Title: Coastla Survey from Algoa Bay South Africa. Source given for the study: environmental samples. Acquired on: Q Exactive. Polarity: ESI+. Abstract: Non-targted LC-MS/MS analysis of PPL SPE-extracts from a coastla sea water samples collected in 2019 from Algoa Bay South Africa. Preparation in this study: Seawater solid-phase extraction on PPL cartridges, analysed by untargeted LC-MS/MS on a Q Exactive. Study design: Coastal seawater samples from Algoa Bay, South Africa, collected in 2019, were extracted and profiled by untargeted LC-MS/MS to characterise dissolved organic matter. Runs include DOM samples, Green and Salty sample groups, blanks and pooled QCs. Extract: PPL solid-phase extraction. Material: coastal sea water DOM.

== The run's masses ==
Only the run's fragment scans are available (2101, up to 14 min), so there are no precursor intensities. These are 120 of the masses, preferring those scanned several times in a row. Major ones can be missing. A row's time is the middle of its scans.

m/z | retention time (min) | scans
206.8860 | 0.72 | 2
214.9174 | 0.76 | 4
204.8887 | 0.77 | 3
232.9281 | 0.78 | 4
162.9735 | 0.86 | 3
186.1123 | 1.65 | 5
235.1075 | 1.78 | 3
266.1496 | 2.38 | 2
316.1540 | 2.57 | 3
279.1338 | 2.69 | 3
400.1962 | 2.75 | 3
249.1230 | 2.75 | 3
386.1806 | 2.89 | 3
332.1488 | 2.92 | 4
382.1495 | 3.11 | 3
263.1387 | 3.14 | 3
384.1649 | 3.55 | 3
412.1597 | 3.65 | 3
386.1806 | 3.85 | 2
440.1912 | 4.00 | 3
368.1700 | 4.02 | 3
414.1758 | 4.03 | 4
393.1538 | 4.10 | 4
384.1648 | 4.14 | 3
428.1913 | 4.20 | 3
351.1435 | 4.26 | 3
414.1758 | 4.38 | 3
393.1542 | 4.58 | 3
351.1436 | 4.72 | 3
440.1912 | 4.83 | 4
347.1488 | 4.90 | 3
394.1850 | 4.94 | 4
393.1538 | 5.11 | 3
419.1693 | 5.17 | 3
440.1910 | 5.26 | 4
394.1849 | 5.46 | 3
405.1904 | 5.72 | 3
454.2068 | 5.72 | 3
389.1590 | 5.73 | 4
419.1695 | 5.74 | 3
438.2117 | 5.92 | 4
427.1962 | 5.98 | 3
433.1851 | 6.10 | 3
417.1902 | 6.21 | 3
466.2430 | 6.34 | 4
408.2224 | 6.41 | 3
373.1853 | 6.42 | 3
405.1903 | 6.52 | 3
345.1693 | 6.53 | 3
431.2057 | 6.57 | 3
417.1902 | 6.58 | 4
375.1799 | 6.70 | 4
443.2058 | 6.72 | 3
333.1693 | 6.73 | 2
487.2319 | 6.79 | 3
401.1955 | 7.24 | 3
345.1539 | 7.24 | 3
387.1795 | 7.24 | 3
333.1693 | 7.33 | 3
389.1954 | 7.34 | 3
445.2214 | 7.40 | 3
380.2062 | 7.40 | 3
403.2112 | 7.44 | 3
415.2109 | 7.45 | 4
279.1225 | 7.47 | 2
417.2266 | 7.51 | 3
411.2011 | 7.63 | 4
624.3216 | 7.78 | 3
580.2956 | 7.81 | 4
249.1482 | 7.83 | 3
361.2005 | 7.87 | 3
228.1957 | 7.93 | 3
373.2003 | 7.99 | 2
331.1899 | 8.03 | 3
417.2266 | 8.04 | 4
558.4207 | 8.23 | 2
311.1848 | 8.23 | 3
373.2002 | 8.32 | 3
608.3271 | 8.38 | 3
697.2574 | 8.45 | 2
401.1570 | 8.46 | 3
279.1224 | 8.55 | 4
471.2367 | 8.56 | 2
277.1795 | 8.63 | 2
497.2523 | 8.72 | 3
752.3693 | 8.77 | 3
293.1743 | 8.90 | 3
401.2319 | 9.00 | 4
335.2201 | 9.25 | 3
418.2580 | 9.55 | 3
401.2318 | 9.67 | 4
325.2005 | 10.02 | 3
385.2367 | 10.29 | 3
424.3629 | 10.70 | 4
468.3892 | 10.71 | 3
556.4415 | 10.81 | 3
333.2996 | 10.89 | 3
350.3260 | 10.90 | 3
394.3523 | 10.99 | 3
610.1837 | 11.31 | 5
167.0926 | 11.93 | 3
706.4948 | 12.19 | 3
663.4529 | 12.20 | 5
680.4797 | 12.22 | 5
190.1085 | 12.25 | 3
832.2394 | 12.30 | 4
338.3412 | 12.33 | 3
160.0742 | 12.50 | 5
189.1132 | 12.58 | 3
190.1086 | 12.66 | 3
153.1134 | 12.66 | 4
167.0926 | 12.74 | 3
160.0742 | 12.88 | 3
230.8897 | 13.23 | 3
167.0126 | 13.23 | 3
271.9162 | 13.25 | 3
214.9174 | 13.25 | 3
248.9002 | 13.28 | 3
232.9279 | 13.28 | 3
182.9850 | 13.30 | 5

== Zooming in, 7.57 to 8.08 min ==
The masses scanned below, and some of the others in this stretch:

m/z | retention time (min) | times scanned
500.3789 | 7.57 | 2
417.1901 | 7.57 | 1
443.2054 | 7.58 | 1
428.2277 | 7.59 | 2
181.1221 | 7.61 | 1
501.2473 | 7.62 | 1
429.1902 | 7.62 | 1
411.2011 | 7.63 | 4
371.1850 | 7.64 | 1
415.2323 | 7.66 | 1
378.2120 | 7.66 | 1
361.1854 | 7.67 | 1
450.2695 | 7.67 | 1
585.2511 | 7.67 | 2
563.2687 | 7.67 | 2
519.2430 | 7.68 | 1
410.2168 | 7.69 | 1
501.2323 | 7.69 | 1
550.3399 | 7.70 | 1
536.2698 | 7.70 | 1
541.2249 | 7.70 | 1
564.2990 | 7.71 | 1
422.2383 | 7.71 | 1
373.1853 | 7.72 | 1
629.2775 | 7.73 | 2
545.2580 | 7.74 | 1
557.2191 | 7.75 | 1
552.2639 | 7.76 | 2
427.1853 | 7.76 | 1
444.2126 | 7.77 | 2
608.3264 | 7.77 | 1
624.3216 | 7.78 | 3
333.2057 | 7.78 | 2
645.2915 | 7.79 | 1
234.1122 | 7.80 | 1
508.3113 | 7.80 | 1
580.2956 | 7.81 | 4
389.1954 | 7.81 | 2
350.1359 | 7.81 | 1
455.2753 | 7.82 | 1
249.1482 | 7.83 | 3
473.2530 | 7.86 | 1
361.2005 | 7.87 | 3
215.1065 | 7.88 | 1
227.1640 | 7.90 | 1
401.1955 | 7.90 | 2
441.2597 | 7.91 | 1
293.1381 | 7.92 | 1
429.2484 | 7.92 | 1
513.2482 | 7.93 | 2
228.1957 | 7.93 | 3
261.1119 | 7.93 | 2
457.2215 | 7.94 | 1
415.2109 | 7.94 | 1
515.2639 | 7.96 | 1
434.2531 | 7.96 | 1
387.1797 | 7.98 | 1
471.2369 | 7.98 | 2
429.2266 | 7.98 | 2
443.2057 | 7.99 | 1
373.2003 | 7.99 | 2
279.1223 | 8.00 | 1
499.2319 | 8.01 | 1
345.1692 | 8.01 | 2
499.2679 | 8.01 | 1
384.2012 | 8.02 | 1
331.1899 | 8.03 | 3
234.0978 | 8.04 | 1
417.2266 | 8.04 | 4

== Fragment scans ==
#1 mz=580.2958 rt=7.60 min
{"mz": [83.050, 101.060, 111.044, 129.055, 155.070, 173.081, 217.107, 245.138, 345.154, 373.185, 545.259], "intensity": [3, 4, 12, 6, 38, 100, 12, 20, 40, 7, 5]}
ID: C26H46NO13+; most likely C26H42O13 as [M+NH4]+. No structure assigned.
Fragment ions: m/z 101.060 C5H9O2+; m/z 111.044 C6H7O2+; m/z 129.055 C6H9O3+; m/z 155.070 C8H11O3+; m/z 173.081 C8H13O4+; m/z 217.107 C10H17O5+; m/z 245.138 C12H21O5+; m/z 345.154 C16H25O8+; m/z 373.185 C18H29O8+; m/z 545.259 C26H41O12+ (H2O + NH3 lost)

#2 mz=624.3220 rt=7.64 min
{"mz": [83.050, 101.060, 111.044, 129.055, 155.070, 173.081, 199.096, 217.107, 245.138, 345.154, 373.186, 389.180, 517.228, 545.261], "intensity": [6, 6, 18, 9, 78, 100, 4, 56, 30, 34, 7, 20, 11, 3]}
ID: C28H50NO14+; most likely C28H46O14 as [M+NH4]+. No structure assigned.
Fragment ions: m/z 83.050 C5H7O+; m/z 101.060 C5H9O2+; m/z 111.044 C6H7O2+; m/z 129.055 C6H9O3+; m/z 155.070 C8H11O3+; m/z 173.081 C8H13O4+; m/z 217.107 C10H17O5+; m/z 245.138 C12H21O5+; m/z 345.154 C16H25O8+; m/z 373.186 C18H29O8+; m/z 389.180 C18H29O9+

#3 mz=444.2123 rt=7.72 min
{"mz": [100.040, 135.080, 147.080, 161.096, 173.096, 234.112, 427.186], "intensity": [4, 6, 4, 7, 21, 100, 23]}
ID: Ion formula C23H30N3O6+; adduct and structure open.
Fragment ions: m/z 135.080 C9H11O+; m/z 147.080 C10H11O+; m/z 161.096 C11H13O+; m/z 173.096 C12H13O+; m/z 234.112 C13H16NO3+; m/z 427.186 C23H27N2O6+ (NH3 lost)

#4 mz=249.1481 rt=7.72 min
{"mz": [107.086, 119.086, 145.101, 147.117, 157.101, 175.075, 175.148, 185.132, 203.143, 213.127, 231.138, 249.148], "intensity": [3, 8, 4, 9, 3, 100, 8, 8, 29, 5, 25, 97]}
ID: C15H21O3+; most likely C15H20O3 as [M+H]+. No structure assigned.
Fragment ions: m/z 119.086 C9H11+; m/z 147.117 C11H15+; m/z 175.075 C11H11O2+ (C4H10O lost); m/z 175.148 C13H19+ (C2H2O3 lost); m/z 185.132 C14H17+ (CH2O2 + H2O lost); m/z 203.143 C14H19O+ (CH2O2 lost); m/z 213.127 C15H17O+ (2 H2O lost); m/z 231.138 C15H19O2+ (H2O lost); m/z 249.148 C15H21O3+ (precursor)

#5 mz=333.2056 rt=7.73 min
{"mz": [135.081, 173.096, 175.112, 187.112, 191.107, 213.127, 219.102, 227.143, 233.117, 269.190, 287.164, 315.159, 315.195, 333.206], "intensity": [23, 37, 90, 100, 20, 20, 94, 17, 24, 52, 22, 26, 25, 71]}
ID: Ion formula C20H29O4+; adduct and structure open.
Fragment ions: m/z 135.081 C9H11O+; m/z 173.096 C12H13O+; m/z 175.112 C12H15O+; m/z 187.112 C13H15O+; m/z 191.107 C12H15O2+; m/z 213.127 C15H17O+; m/z 219.102 C13H15O3+; m/z 227.143 C16H19O+; m/z 233.117 C14H17O3+; m/z 269.190 C19H25O+ (CH2O2 + H2O lost); m/z 287.164 C18H23O3+ (C2H6O lost); m/z 315.195 C20H27O3+ (H2O lost); m/z 333.206 C20H29O4+ (precursor)

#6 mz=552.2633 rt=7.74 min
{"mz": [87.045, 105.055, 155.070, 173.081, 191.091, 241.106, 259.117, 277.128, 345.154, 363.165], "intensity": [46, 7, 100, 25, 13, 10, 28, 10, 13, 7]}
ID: [M+NH4]+ of C24H38O13, probably CC(O)CC(=O)OC(C)CC(=O)OC(C)CC(=O)OC(C)CC(=O)OC(C)CC(=O)OC(C)CC(=O)O. Class: Carboxylic acids and derivatives.
Candidates for C24H38O13 [M+NH4]+, with the chance of each: CC(O)CC(=O)OC(C)CC(=O)OC(C)CC(=O)OC(C)CC(=O)OC(C)CC(=O)OC(C)CC(=O)O, p=76%; something else, p=24%
Fragment ions: m/z 87.045 C4H7O2+; m/z 105.055 C4H9O3+; m/z 155.070 C8H11O3+; m/z 173.081 C8H13O4+; m/z 191.091 C8H15O5+; m/z 259.117 C12H19O6+; m/z 277.128 C12H21O7+; m/z 345.154 C16H25O8+; m/z 363.165 C16H27O9+

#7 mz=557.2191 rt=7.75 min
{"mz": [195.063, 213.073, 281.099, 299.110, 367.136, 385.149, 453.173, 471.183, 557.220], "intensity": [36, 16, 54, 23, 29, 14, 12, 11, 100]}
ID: Elutes with scan 6, and together they fit one molecule, C24H38O13, as [M+NH4]+ there and [M+Na]+ here. [M+Na]+ of C24H38O13, probably CC(O)CC(=O)OC(C)CC(=O)OC(C)CC(=O)OC(C)CC(=O)OC(C)CC(=O)OC(C)CC(=O)O.
Candidates for C24H38O13 [M+Na]+, with the chance of each: CC(O)CC(=O)OC(C)CC(=O)OC(C)CC(=O)OC(C)CC(=O)OC(C)CC(=O)OC(C)CC(=O)O, p=79%; something else, p=21%
Fragment ions: m/z 195.063 C8H12NaO4+; m/z 213.073 C8H14NaO5+; m/z 281.099 C12H18NaO6+; m/z 299.110 C12H20NaO7+; m/z 367.136 C16H24NaO8+; m/z 385.149 C16H26NaO9+; m/z 453.173 C20H30NaO10+; m/z 471.183 C20H32NaO11+ (C4H6O2 lost); m/z 557.220 C24H38NaO13+ (precursor)

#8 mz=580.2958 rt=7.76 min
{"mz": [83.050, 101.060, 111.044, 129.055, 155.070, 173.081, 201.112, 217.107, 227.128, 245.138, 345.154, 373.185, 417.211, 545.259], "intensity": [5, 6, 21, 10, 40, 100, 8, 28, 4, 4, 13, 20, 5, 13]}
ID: C26H46NO13+; most likely C26H42O13 as [M+NH4]+. No structure assigned.
Fragment ions: m/z 83.050 C5H7O+; m/z 101.060 C5H9O2+; m/z 111.044 C6H7O2+; m/z 129.055 C6H9O3+; m/z 155.070 C8H11O3+; m/z 173.081 C8H13O4+; m/z 201.112 C10H17O4+; m/z 217.107 C10H17O5+; m/z 245.138 C12H21O5+; m/z 345.154 C16H25O8+; m/z 373.185 C18H29O8+; m/z 417.211 C20H33O9+; m/z 545.259 C26H41O12+ (H2O + NH3 lost)

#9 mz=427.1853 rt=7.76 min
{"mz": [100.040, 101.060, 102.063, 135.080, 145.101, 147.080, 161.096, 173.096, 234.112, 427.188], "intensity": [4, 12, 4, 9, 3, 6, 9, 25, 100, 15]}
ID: [M+H]+ of C23H26N2O6; best candidate, uncertain: CC(C)(c1ccc(OCC2CNC(=O)O2)cc1)c1ccc(OCC2CNC(=O)O2)cc1.
Candidates for C23H26N2O6 [M+H]+, with the chance of each: CC(C)(c1ccc(OCC2CNC(=O)O2)cc1)c1ccc(OCC2CNC(=O)O2)cc1, p=52%; CC(C)(c1ccc(OCC2COC(=N)O2)cc1)c1ccc(OCC2COC(=N)O2)cc1 (in silico), p=3%; something else, p=45%
Fragment ions: m/z 100.040 C4H6NO2+; m/z 101.060 C5H9O2+; m/z 135.080 C9H11O+; m/z 147.080 C10H11O+; m/z 161.096 C11H13O+; m/z 173.096 C12H13O+; m/z 234.112 C13H16NO3+; m/z 427.188 C23H27N2O6+ (precursor)

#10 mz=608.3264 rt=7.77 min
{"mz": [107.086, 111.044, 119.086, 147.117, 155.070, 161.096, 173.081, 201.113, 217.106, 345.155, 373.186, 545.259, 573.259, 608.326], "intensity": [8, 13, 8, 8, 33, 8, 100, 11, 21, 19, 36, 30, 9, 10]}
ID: By mass alone: 173.081 C8H13O4+, 155.070 C8H11O3+, 147.117 C11H15+, 119.086 C9H11+, 111.044 C6H7O2+, 107.086 C8H11+.

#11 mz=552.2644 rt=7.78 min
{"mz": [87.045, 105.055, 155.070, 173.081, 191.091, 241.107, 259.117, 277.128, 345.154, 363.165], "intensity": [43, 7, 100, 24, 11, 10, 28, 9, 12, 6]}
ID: [M+NH4]+ of C24H38O13, probably CC(O)CC(=O)OC(C)CC(=O)OC(C)CC(=O)OC(C)CC(=O)OC(C)CC(=O)OC(C)CC(=O)O. Class: Carboxylic acids and derivatives.
Candidates for C24H38O13 [M+NH4]+, with the chance of each: CC(O)CC(=O)OC(C)CC(=O)OC(C)CC(=O)OC(C)CC(=O)OC(C)CC(=O)OC(C)CC(=O)O, p=76%; something else, p=24%
Fragment ions: m/z 87.045 C4H7O2+; m/z 105.055 C4H9O3+; m/z 155.070 C8H11O3+; m/z 173.081 C8H13O4+; m/z 191.091 C8H15O5+; m/z 241.107 C12H17O5+; m/z 259.117 C12H19O6+; m/z 277.128 C12H21O7+; m/z 345.154 C16H25O8+; m/z 363.165 C16H27O9+

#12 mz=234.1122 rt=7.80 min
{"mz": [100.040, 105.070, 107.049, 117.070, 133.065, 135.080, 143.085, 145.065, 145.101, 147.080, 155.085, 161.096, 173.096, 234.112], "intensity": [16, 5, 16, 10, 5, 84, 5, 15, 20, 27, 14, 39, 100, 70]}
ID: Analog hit: Metaxalone | Cc1cc(C)cc(OCC2CNC(=O)O2)c1 | [M+H]+ | delta +12.0000 | +C. Formula C13H15NO3, [M+H]+. The scaffold is a hypothesis.
Fragment ions: m/z 100.040 C4H6NO2+; m/z 105.070 C8H9+; m/z 107.049 C7H7O+; m/z 117.070 C9H9+; m/z 135.080 C9H11O+ (C4H5NO2 lost); m/z 143.085 C11H11+ (C2H5NO3 lost); m/z 145.065 C10H9O+ (C3H7NO2 lost); m/z 145.101 C11H13+ (C2H3NO3 lost); m/z 147.080 C10H11O+ (C3H5NO2 lost); m/z 155.085 C12H11+ (CH5NO3 lost); m/z 161.096 C11H13O+ (C2H3NO2 lost); m/z 173.096 C12H13O+ (CH3NO2 lost); m/z 234.112 C13H16NO3+ (precursor)

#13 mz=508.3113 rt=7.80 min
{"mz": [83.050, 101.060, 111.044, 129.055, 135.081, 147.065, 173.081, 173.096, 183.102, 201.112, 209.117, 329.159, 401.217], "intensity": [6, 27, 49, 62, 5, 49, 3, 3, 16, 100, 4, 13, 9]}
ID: [M+NH4]+ of C24H42O10, probably O=C(CCCCC(=O)OCCCCOC(=O)CCCCC(=O)OCCCCO)OCCCCO.
Candidates for C24H42O10 [M+NH4]+, with the chance of each: O=C(CCCCC(=O)OCCCCOC(=O)CCCCC(=O)OCCCCO)OCCCCO, p=77%; something else, p=23%
Fragment ions: m/z 83.050 C5H7O+; m/z 101.060 C5H9O2+; m/z 111.044 C6H7O2+; m/z 129.055 C6H9O3+; m/z 135.081 C9H11O+; m/z 147.065 C6H11O4+; m/z 183.102 C10H15O3+; m/z 201.112 C10H17O4+ (*C(=O)CCCCC(=O)OCCCCO); m/z 209.117 C12H17O3+

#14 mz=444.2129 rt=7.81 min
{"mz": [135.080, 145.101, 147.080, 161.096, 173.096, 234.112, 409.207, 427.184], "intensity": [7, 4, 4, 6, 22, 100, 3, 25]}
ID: Elutes with scan 9, and together they fit one molecule, C23H26N2O6, as [M+H]+ there and [M+NH4]+ here. That would make the ion C23H30N3O6+.
Fragment ions: m/z 135.080 C9H11O+; m/z 147.080 C10H11O+; m/z 161.096 C11H13O+; m/z 173.096 C12H13O+; m/z 234.112 C13H16NO3+

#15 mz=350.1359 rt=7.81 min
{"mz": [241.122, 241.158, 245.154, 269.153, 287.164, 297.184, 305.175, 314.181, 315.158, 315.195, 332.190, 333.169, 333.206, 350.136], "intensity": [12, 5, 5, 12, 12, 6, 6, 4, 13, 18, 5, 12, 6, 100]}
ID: No annotation.

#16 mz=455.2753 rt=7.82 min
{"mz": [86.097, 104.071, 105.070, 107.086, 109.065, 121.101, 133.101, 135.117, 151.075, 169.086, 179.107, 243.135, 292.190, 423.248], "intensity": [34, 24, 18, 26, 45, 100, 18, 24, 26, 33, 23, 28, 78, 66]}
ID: Ranked ion formulas (unconfirmed): C23H39N2O7+, score 0.27. By mass alone: 135.117 C10H15+, 133.101 C10H13+, 121.101 C9H13+, 109.065 C7H9O+, 107.086 C8H11+, 105.070 C8H9+, 104.071 C4H10NO2+, 86.097 C5H12N+. Commonly read as 86.097 (leucine or isoleucine immonium), though other structures fit.

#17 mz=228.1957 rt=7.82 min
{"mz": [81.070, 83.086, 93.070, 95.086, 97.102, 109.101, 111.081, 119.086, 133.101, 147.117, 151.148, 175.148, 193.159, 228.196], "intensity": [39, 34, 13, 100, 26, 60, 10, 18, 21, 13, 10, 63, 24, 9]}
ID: Ion formula C13H26NO2+; adduct and structure open. Class: Fatty Acyls.
Fragment ions: m/z 81.070 C6H9+; m/z 83.086 C6H11+; m/z 93.070 C7H9+; m/z 95.086 C7H11+; m/z 97.102 C7H13+; m/z 109.101 C8H13+; m/z 111.081 C7H11O+; m/z 119.086 C9H11+; m/z 133.101 C10H13+; m/z 147.117 C11H15+; m/z 151.148 C11H19+ (C2H7NO2 lost); m/z 175.148 C13H19+ (2 H2O + NH3 lost); m/z 193.159 C13H21O+ (H2O + NH3 lost); m/z 228.196 C13H26NO2+ (precursor)

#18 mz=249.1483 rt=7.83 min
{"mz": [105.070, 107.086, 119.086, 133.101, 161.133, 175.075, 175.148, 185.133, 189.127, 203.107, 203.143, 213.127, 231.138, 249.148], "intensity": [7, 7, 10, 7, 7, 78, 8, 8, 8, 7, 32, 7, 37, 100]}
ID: C15H21O3+; most likely C15H20O3 as [M+H]+. No structure assigned.
Fragment ions: m/z 105.070 C8H9+; m/z 107.086 C8H11+; m/z 119.086 C9H11+; m/z 133.101 C10H13+; m/z 161.133 C12H17+ (C3H4O3 lost); m/z 175.075 C11H11O2+ (C4H10O lost); m/z 175.148 C13H19+ (C2H2O3 lost); m/z 185.133 C14H17+ (CH2O2 + H2O lost); m/z 189.127 C13H17O+ (C2H4O2 lost); m/z 203.107 C13H15O2+ (C2H6O lost); m/z 203.143 C14H19O+ (CH2O2 lost); m/z 213.127 C15H17O+ (2 H2O lost); m/z 231.138 C15H19O2+ (H2O lost); m/z 249.148 C15H21O3+ (precursor)

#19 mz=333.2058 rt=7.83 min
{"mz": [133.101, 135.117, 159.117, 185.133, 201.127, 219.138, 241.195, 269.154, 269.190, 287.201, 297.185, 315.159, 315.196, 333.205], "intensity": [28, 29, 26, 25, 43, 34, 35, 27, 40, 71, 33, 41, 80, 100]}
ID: Ion formula C20H29O4+; adduct and structure open.
Fragment ions: m/z 133.101 C10H13+; m/z 135.117 C10H15+; m/z 159.117 C12H15+; m/z 185.133 C14H17+; m/z 201.127 C14H17O+; m/z 219.138 C14H19O2+; m/z 241.195 C18H25+ (C2H4O4 lost); m/z 269.154 C18H21O2+; m/z 269.190 C19H25O+ (CH2O2 + H2O lost); m/z 287.201 C19H27O2+ (CH2O2 lost); m/z 297.185 C20H25O2+ (2 H2O lost); m/z 315.196 C20H27O3+ (H2O lost); m/z 333.205 C20H29O4+ (precursor)

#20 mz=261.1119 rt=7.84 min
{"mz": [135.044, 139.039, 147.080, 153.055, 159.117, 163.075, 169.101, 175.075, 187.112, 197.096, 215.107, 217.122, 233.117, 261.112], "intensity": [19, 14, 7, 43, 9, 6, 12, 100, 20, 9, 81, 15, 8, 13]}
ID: Ion formula C15H17O4+; adduct and structure open.
Fragment ions: m/z 135.044 C8H7O2+; m/z 139.039 C7H7O3+; m/z 147.080 C10H11O+; m/z 153.055 C8H9O3+; m/z 159.117 C12H15+; m/z 163.075 C10H11O2+ (C5H6O2 lost); m/z 169.101 C13H13+ (C2H4O4 lost); m/z 175.075 C11H11O2+ (C4H6O2 lost); m/z 187.112 C13H15O+ (C2H2O3 lost); m/z 197.096 C14H13O+ (CH2O2 + H2O lost); m/z 215.107 C14H15O2+ (CH2O2 lost); m/z 217.122 C14H17O2+ (CO2 lost); m/z 261.112 C15H17O4+ (precursor)

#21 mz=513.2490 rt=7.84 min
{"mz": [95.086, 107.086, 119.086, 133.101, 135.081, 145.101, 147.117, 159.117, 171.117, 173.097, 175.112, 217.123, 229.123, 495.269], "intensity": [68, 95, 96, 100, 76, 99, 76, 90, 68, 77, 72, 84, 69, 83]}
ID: Ion formula probably C29H37O8+. This scan alone may not settle the call.
Fragment ions: m/z 95.086 C7H11+; m/z 107.086 C8H11+; m/z 119.086 C9H11+; m/z 133.101 C10H13+; m/z 135.081 C9H11O+; m/z 145.101 C11H13+; m/z 147.117 C11H15+; m/z 159.117 C12H15+; m/z 171.117 C13H15+; m/z 173.097 C12H13O+; m/z 175.112 C12H15O+; m/z 217.123 C14H17O2+; m/z 229.123 C15H17O2+

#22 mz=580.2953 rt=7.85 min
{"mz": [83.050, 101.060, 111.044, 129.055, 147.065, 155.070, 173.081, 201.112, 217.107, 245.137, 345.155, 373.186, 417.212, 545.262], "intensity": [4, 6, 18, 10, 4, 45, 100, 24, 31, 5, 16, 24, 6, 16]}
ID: C26H46NO13+; most likely C26H42O13 as [M+NH4]+. No structure assigned.
Fragment ions: m/z 83.050 C5H7O+; m/z 101.060 C5H9O2+; m/z 111.044 C6H7O2+; m/z 129.055 C6H9O3+; m/z 147.065 C6H11O4+; m/z 155.070 C8H11O3+; m/z 173.081 C8H13O4+; m/z 201.112 C10H17O4+; m/z 217.107 C10H17O5+; m/z 345.155 C16H25O8+; m/z 373.186 C18H29O8+; m/z 417.212 C20H33O9+

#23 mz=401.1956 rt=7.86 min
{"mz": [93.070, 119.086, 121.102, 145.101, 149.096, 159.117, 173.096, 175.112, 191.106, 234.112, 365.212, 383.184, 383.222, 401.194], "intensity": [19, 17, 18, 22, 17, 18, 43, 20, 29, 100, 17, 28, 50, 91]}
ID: Ion formula probably C23H29O6+.
Fragment ions: m/z 93.070 C7H9+; m/z 119.086 C9H11+; m/z 121.102 C9H13+; m/z 145.101 C11H13+; m/z 149.096 C10H13O+; m/z 159.117 C12H15+; m/z 173.096 C12H13O+; m/z 175.112 C12H15O+; m/z 191.106 C12H15O2+; m/z 401.194 C23H29O6+ (precursor)

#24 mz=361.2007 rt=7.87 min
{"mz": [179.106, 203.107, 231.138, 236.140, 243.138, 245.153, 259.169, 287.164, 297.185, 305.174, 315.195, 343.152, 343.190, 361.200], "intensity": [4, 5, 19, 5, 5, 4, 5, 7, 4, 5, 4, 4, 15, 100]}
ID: C21H29O5+; most likely C21H28O5 as [M+H]+. No structure assigned.
Fragment ions: m/z 179.106 C11H15O2+; m/z 203.107 C13H15O2+; m/z 231.138 C15H19O2+; m/z 236.140 C14H20O3+•; m/z 243.138 C16H19O2+; m/z 245.153 C16H21O2+; m/z 259.169 C17H23O2+; m/z 297.185 C20H25O2+ (CH2O2 + H2O lost); m/z 343.190 C21H27O4+ (H2O lost); m/z 361.200 C21H29O5+ (precursor)

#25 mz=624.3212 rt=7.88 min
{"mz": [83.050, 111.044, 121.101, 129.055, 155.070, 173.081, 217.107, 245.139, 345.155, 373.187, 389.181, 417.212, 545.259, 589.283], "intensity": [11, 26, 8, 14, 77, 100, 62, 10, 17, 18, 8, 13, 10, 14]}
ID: C28H50NO14+; most likely C28H46O14 as [M+NH4]+. No structure assigned.
Fragment ions: m/z 83.050 C5H7O+; m/z 111.044 C6H7O2+; m/z 121.101 C9H13+; m/z 129.055 C6H9O3+; m/z 155.070 C8H11O3+; m/z 173.081 C8H13O4+; m/z 217.107 C10H17O5+; m/z 245.139 C12H21O5+; m/z 345.155 C16H25O8+; m/z 373.187 C18H29O8+; m/z 389.181 C18H29O9+; m/z 417.212 C20H33O9+; m/z 545.259 C26H41O12+

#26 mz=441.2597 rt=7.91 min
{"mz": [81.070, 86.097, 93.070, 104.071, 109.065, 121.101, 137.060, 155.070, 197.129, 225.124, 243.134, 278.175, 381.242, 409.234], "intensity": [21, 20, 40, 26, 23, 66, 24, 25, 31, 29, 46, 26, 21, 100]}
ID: Ranked ion formulas (unconfirmed): C22H37N2O7+, score 0.15. Losses from the precursor: CH4O to 409.234. By mass alone: 155.070 C8H11O3+, 121.101 C9H13+, 109.065 C7H9O+, 104.071 C4H10NO2+, 93.070 C7H9+, 86.097 C5H12N+, 81.070 C6H9+. Commonly read as 86.097 (leucine or isoleucine immonium), though other structures fit.

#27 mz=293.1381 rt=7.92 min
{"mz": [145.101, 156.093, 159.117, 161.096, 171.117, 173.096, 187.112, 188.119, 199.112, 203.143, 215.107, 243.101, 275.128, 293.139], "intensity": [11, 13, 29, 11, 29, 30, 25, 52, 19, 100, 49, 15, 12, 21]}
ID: Ion formula C16H21O5+; adduct and structure open.
Fragment ions: m/z 145.101 C11H13+; m/z 156.093 C12H12+•; m/z 159.117 C12H15+; m/z 161.096 C11H13O+; m/z 171.117 C13H15+; m/z 173.096 C12H13O+; m/z 187.112 C13H15O+; m/z 188.119 C13H16O+•; m/z 199.112 C14H15O+ (C2H6O4 lost); m/z 203.143 C14H19O+ (C2H2O4 lost); m/z 215.107 C14H15O2+ (C2H6O3 lost); m/z 243.101 C15H15O3+; m/z 275.128 C16H19O4+ (H2O lost); m/z 293.139 C16H21O5+ (precursor)

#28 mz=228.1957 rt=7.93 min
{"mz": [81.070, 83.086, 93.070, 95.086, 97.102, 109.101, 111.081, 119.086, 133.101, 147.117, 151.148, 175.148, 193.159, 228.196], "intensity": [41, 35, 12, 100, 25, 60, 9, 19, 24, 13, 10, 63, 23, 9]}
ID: Ion formula C13H26NO2+; adduct and structure open. Class: Fatty Acyls.
Fragment ions: m/z 81.070 C6H9+; m/z 83.086 C6H11+; m/z 93.070 C7H9+; m/z 95.086 C7H11+; m/z 97.102 C7H13+; m/z 109.101 C8H13+; m/z 111.081 C7H11O+; m/z 119.086 C9H11+; m/z 133.101 C10H13+; m/z 147.117 C11H15+; m/z 151.148 C11H19+ (C2H7NO2 lost); m/z 175.148 C13H19+ (2 H2O + NH3 lost); m/z 193.159 C13H21O+ (H2O + NH3 lost); m/z 228.196 C13H26NO2+ (precursor)

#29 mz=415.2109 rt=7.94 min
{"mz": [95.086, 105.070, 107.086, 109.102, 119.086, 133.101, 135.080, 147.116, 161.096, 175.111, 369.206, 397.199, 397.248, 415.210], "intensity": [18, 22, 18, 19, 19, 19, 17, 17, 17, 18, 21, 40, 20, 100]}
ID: Ion formula C24H31O6+; adduct and structure open.
Fragment ions: m/z 95.086 C7H11+; m/z 105.070 C8H9+; m/z 107.086 C8H11+; m/z 109.102 C8H13+; m/z 119.086 C9H11+; m/z 133.101 C10H13+; m/z 135.080 C9H11O+; m/z 147.116 C11H15+; m/z 161.096 C11H13O+; m/z 175.111 C12H15O+; m/z 415.210 C24H31O6+ (precursor)

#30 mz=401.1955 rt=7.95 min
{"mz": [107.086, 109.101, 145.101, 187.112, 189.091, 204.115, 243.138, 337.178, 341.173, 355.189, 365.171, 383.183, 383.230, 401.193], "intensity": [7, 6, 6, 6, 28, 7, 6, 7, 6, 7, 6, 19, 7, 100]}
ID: By mass alone: 109.101 C8H13+, 107.086 C8H11+.

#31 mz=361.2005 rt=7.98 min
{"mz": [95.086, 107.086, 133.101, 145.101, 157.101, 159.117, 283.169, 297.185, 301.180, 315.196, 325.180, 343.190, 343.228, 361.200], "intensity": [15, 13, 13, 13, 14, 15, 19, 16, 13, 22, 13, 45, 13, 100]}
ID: Ion formula C21H29O5+; adduct and structure open.
Fragment ions: m/z 95.086 C7H11+; m/z 107.086 C8H11+; m/z 133.101 C10H13+; m/z 145.101 C11H13+; m/z 157.101 C12H13+; m/z 159.117 C12H15+; m/z 283.169 C19H23O2+ (C2H6O3 lost); m/z 297.185 C20H25O2+ (CH2O2 + H2O lost); m/z 301.180 C19H25O3+ (C2H4O2 lost); m/z 315.196 C20H27O3+ (CH2O2 lost); m/z 325.180 C21H25O3+ (2 H2O lost); m/z 361.200 C21H29O5+ (precursor)

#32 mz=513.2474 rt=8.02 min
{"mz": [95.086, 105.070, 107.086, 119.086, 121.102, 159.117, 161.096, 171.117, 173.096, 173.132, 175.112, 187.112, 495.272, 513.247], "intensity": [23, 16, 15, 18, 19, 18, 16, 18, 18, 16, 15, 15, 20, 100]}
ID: Ion formula probably C29H37O8+.
Fragment ions: m/z 95.086 C7H11+; m/z 105.070 C8H9+; m/z 107.086 C8H11+; m/z 119.086 C9H11+; m/z 121.102 C9H13+; m/z 159.117 C12H15+; m/z 161.096 C11H13O+; m/z 171.117 C13H15+; m/z 173.096 C12H13O+; m/z 173.132 C13H17+; m/z 175.112 C12H15O+; m/z 187.112 C13H15O+; m/z 513.247 C29H37O8+ (precursor)

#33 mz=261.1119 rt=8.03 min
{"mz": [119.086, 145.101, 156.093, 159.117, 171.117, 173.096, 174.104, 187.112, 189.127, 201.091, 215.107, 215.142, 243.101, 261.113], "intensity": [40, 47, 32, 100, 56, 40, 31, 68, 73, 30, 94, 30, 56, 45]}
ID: Ion formula C15H17O4+; adduct and structure open.
Fragment ions: m/z 119.086 C9H11+; m/z 145.101 C11H13+; m/z 156.093 C12H12+•; m/z 159.117 C12H15+; m/z 171.117 C13H15+ (C2H2O4 lost); m/z 173.096 C12H13O+ (C3H4O3 lost); m/z 174.104 C12H14O+•; m/z 187.112 C13H15O+ (C2H2O3 lost); m/z 189.127 C13H17O+ (C2O3 lost); m/z 201.091 C13H13O2+ (C2H4O2 lost); m/z 215.107 C14H15O2+ (CH2O2 lost); m/z 243.101 C15H15O3+ (H2O lost); m/z 261.113 C15H17O4+ (precursor)

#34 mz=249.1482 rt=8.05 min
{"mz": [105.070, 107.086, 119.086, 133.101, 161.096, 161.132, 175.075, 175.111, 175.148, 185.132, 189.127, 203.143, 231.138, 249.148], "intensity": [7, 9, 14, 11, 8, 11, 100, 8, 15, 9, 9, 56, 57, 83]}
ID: C15H21O3+; most likely C15H20O3 as [M+H]+. No structure assigned.
Fragment ions: m/z 105.070 C8H9+; m/z 107.086 C8H11+; m/z 119.086 C9H11+; m/z 133.101 C10H13+; m/z 161.096 C11H13O+ (C4H8O2 lost); m/z 161.132 C12H17+ (C3H4O3 lost); m/z 175.075 C11H11O2+ (C4H10O lost); m/z 175.148 C13H19+ (C2H2O3 lost); m/z 185.132 C14H17+ (CH2O2 + H2O lost); m/z 189.127 C13H17O+ (C2H4O2 lost); m/z 203.143 C14H19O+ (CH2O2 lost); m/z 231.138 C15H19O2+ (H2O lost); m/z 249.148 C15H21O3+ (precursor)

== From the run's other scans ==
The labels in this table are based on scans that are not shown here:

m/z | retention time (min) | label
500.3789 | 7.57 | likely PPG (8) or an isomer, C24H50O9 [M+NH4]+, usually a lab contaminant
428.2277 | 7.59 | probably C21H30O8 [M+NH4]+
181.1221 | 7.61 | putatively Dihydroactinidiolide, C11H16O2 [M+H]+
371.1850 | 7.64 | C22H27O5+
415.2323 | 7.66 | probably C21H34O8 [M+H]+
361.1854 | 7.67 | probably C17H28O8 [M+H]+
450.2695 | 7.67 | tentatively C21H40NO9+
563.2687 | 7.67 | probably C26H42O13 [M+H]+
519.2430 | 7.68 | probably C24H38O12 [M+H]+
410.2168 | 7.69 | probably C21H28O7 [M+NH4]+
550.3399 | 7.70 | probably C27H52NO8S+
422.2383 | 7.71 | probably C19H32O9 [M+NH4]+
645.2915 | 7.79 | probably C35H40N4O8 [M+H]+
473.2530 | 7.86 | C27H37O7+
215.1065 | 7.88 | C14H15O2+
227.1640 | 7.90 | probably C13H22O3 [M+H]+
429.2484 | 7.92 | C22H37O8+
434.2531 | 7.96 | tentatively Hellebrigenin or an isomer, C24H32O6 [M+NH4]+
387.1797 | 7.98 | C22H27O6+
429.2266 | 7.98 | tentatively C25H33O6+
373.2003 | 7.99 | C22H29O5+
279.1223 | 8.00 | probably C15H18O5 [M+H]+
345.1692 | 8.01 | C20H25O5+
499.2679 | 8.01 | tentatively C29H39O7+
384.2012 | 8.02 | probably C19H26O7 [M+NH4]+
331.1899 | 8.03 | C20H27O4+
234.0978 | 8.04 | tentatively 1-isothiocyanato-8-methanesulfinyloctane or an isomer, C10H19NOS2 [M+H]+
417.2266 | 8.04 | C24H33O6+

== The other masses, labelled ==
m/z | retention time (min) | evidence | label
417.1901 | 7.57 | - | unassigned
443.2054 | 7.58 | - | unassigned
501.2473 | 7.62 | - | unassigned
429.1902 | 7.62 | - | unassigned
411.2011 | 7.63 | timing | probably [M+H]+ of the molecule that gives 428.2277 (C21H30O8)
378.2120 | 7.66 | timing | probably [M+NH4]+ of the molecule that gives 361.1854 (C17H28O8)
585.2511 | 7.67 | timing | probably [M+Na]+ of the molecule that gives 563.2687 (C26H42O13)
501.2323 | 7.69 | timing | probably [M+H-H2O]+ of the molecule that gives 519.2430 (C24H38O12)
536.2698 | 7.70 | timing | probably [M+NH4]+ of the molecule that gives 519.2430 (C24H38O12)
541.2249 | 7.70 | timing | probably [M+Na]+ of the molecule that gives 519.2430 (C24H38O12)
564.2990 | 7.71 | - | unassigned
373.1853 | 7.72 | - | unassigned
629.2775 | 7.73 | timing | probably [M+Na]+ of the molecule that gives 624.3216 (C28H46O14)
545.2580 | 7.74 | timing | probably [M+H-H2O]+ of the molecule that gives 580.2956 (C26H42O13)
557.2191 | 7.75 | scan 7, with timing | probably [M+Na]+ of the molecule that gives 552.2639 (C24H38O13), usually a lab contaminant
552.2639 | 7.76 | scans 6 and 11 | likely CC(O)CC(=O)OC(C)CC(=O)OC(C)CC(=O)OC(C)CC(=O)OC(C)CC(=O)OC(C)CC(=O)O, C24H38O13 [M+NH4]+, usually a lab contaminant
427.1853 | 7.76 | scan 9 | tentatively CC(C)(c1ccc(OCC2CNC(=O)O2)cc1)c1ccc(OCC2CNC(=O)O2)cc1, C23H26N2O6 [M+H]+, usually a lab contaminant
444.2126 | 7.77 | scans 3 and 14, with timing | probably [M+NH4]+ of the molecule that gives 427.1853 (C23H26N2O6), usually a lab contaminant
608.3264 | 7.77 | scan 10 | unassigned
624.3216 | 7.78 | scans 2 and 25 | probably C28H46O14 [M+NH4]+
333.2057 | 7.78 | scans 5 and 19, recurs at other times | C20H29O4+ (perhaps background, or a peak's tail)
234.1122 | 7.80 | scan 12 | probably C13H15NO3 [M+H]+
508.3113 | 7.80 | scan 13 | likely O=C(CCCCC(=O)OCCCCOC(=O)CCCCC(=O)OCCCCO)OCCCCO, C24H42O10 [M+NH4]+, usually a lab contaminant
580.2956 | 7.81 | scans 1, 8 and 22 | probably C26H42O13 [M+NH4]+
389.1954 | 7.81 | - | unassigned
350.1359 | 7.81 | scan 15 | unassigned
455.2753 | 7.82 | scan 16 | unassigned
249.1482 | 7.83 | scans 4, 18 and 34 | probably C15H20O3 [M+H]+
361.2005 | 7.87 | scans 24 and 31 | probably C21H28O5 [M+H]+
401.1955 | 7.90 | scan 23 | tentatively C23H29O6+
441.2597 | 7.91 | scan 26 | unassigned
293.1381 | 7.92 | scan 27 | C16H21O5+
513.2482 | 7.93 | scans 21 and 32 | tentatively C29H37O8+
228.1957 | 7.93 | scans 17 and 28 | C13H26NO2+
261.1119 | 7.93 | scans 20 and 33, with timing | probably [M+H-H2O]+ of the molecule that gives 279.1223 (C15H18O5)
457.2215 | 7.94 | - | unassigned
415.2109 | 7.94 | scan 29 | C24H31O6+
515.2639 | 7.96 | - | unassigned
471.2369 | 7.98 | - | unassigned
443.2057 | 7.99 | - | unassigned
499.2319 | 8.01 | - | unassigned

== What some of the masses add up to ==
- At 7.59 min, 2 masses probably come from one molecule, C21H30O8: 428.2277 [M+NH4]+ and 411.2011 [M+H]+.
- At 7.67 min, 2 masses probably come from one molecule, C17H28O8: 361.1854 [M+H]+ and 378.2120 [M+NH4]+.
- At 7.67 min, 2 masses probably come from one molecule, C26H42O13: 563.2687 [M+H]+ and 585.2511 [M+Na]+.
- At 7.68 min, 4 masses probably come from one molecule, C24H38O12: 519.2430 [M+H]+, 541.2249 [M+Na]+, 536.2698 [M+NH4]+ and 501.2323 [M+H-H2O]+.
- At 7.76 min, 2 masses probably come from one molecule, likely CC(O)CC(=O)OC(C)CC(=O)OC(C)CC(=O)OC(C)CC(=O)OC(C)CC(=O)OC(C)CC(=O)O (C24H38O13), usually a lab contaminant: 552.2639 [M+NH4]+ and 557.2191 [M+Na]+.
- At 7.76 min, 2 masses probably come from one molecule, tentatively CC(C)(c1ccc(OCC2CNC(=O)O2)cc1)c1ccc(OCC2CNC(=O)O2)cc1 (C23H26N2O6), usually a lab contaminant: 427.1853 [M+H]+ and 444.2126 [M+NH4]+.
- At 7.78 min, 2 masses probably come from one molecule, C28H46O14: 624.3216 [M+NH4]+ and 629.2775 [M+Na]+.
- At 7.81 min, 2 masses probably come from one molecule, C26H42O13: 580.2956 [M+NH4]+ and 545.2580 [M+H-H2O]+.
- At 8.00 min, 2 masses probably come from one molecule, C15H18O5: 279.1223 [M+H]+ and 261.1119 [M+H-H2O]+.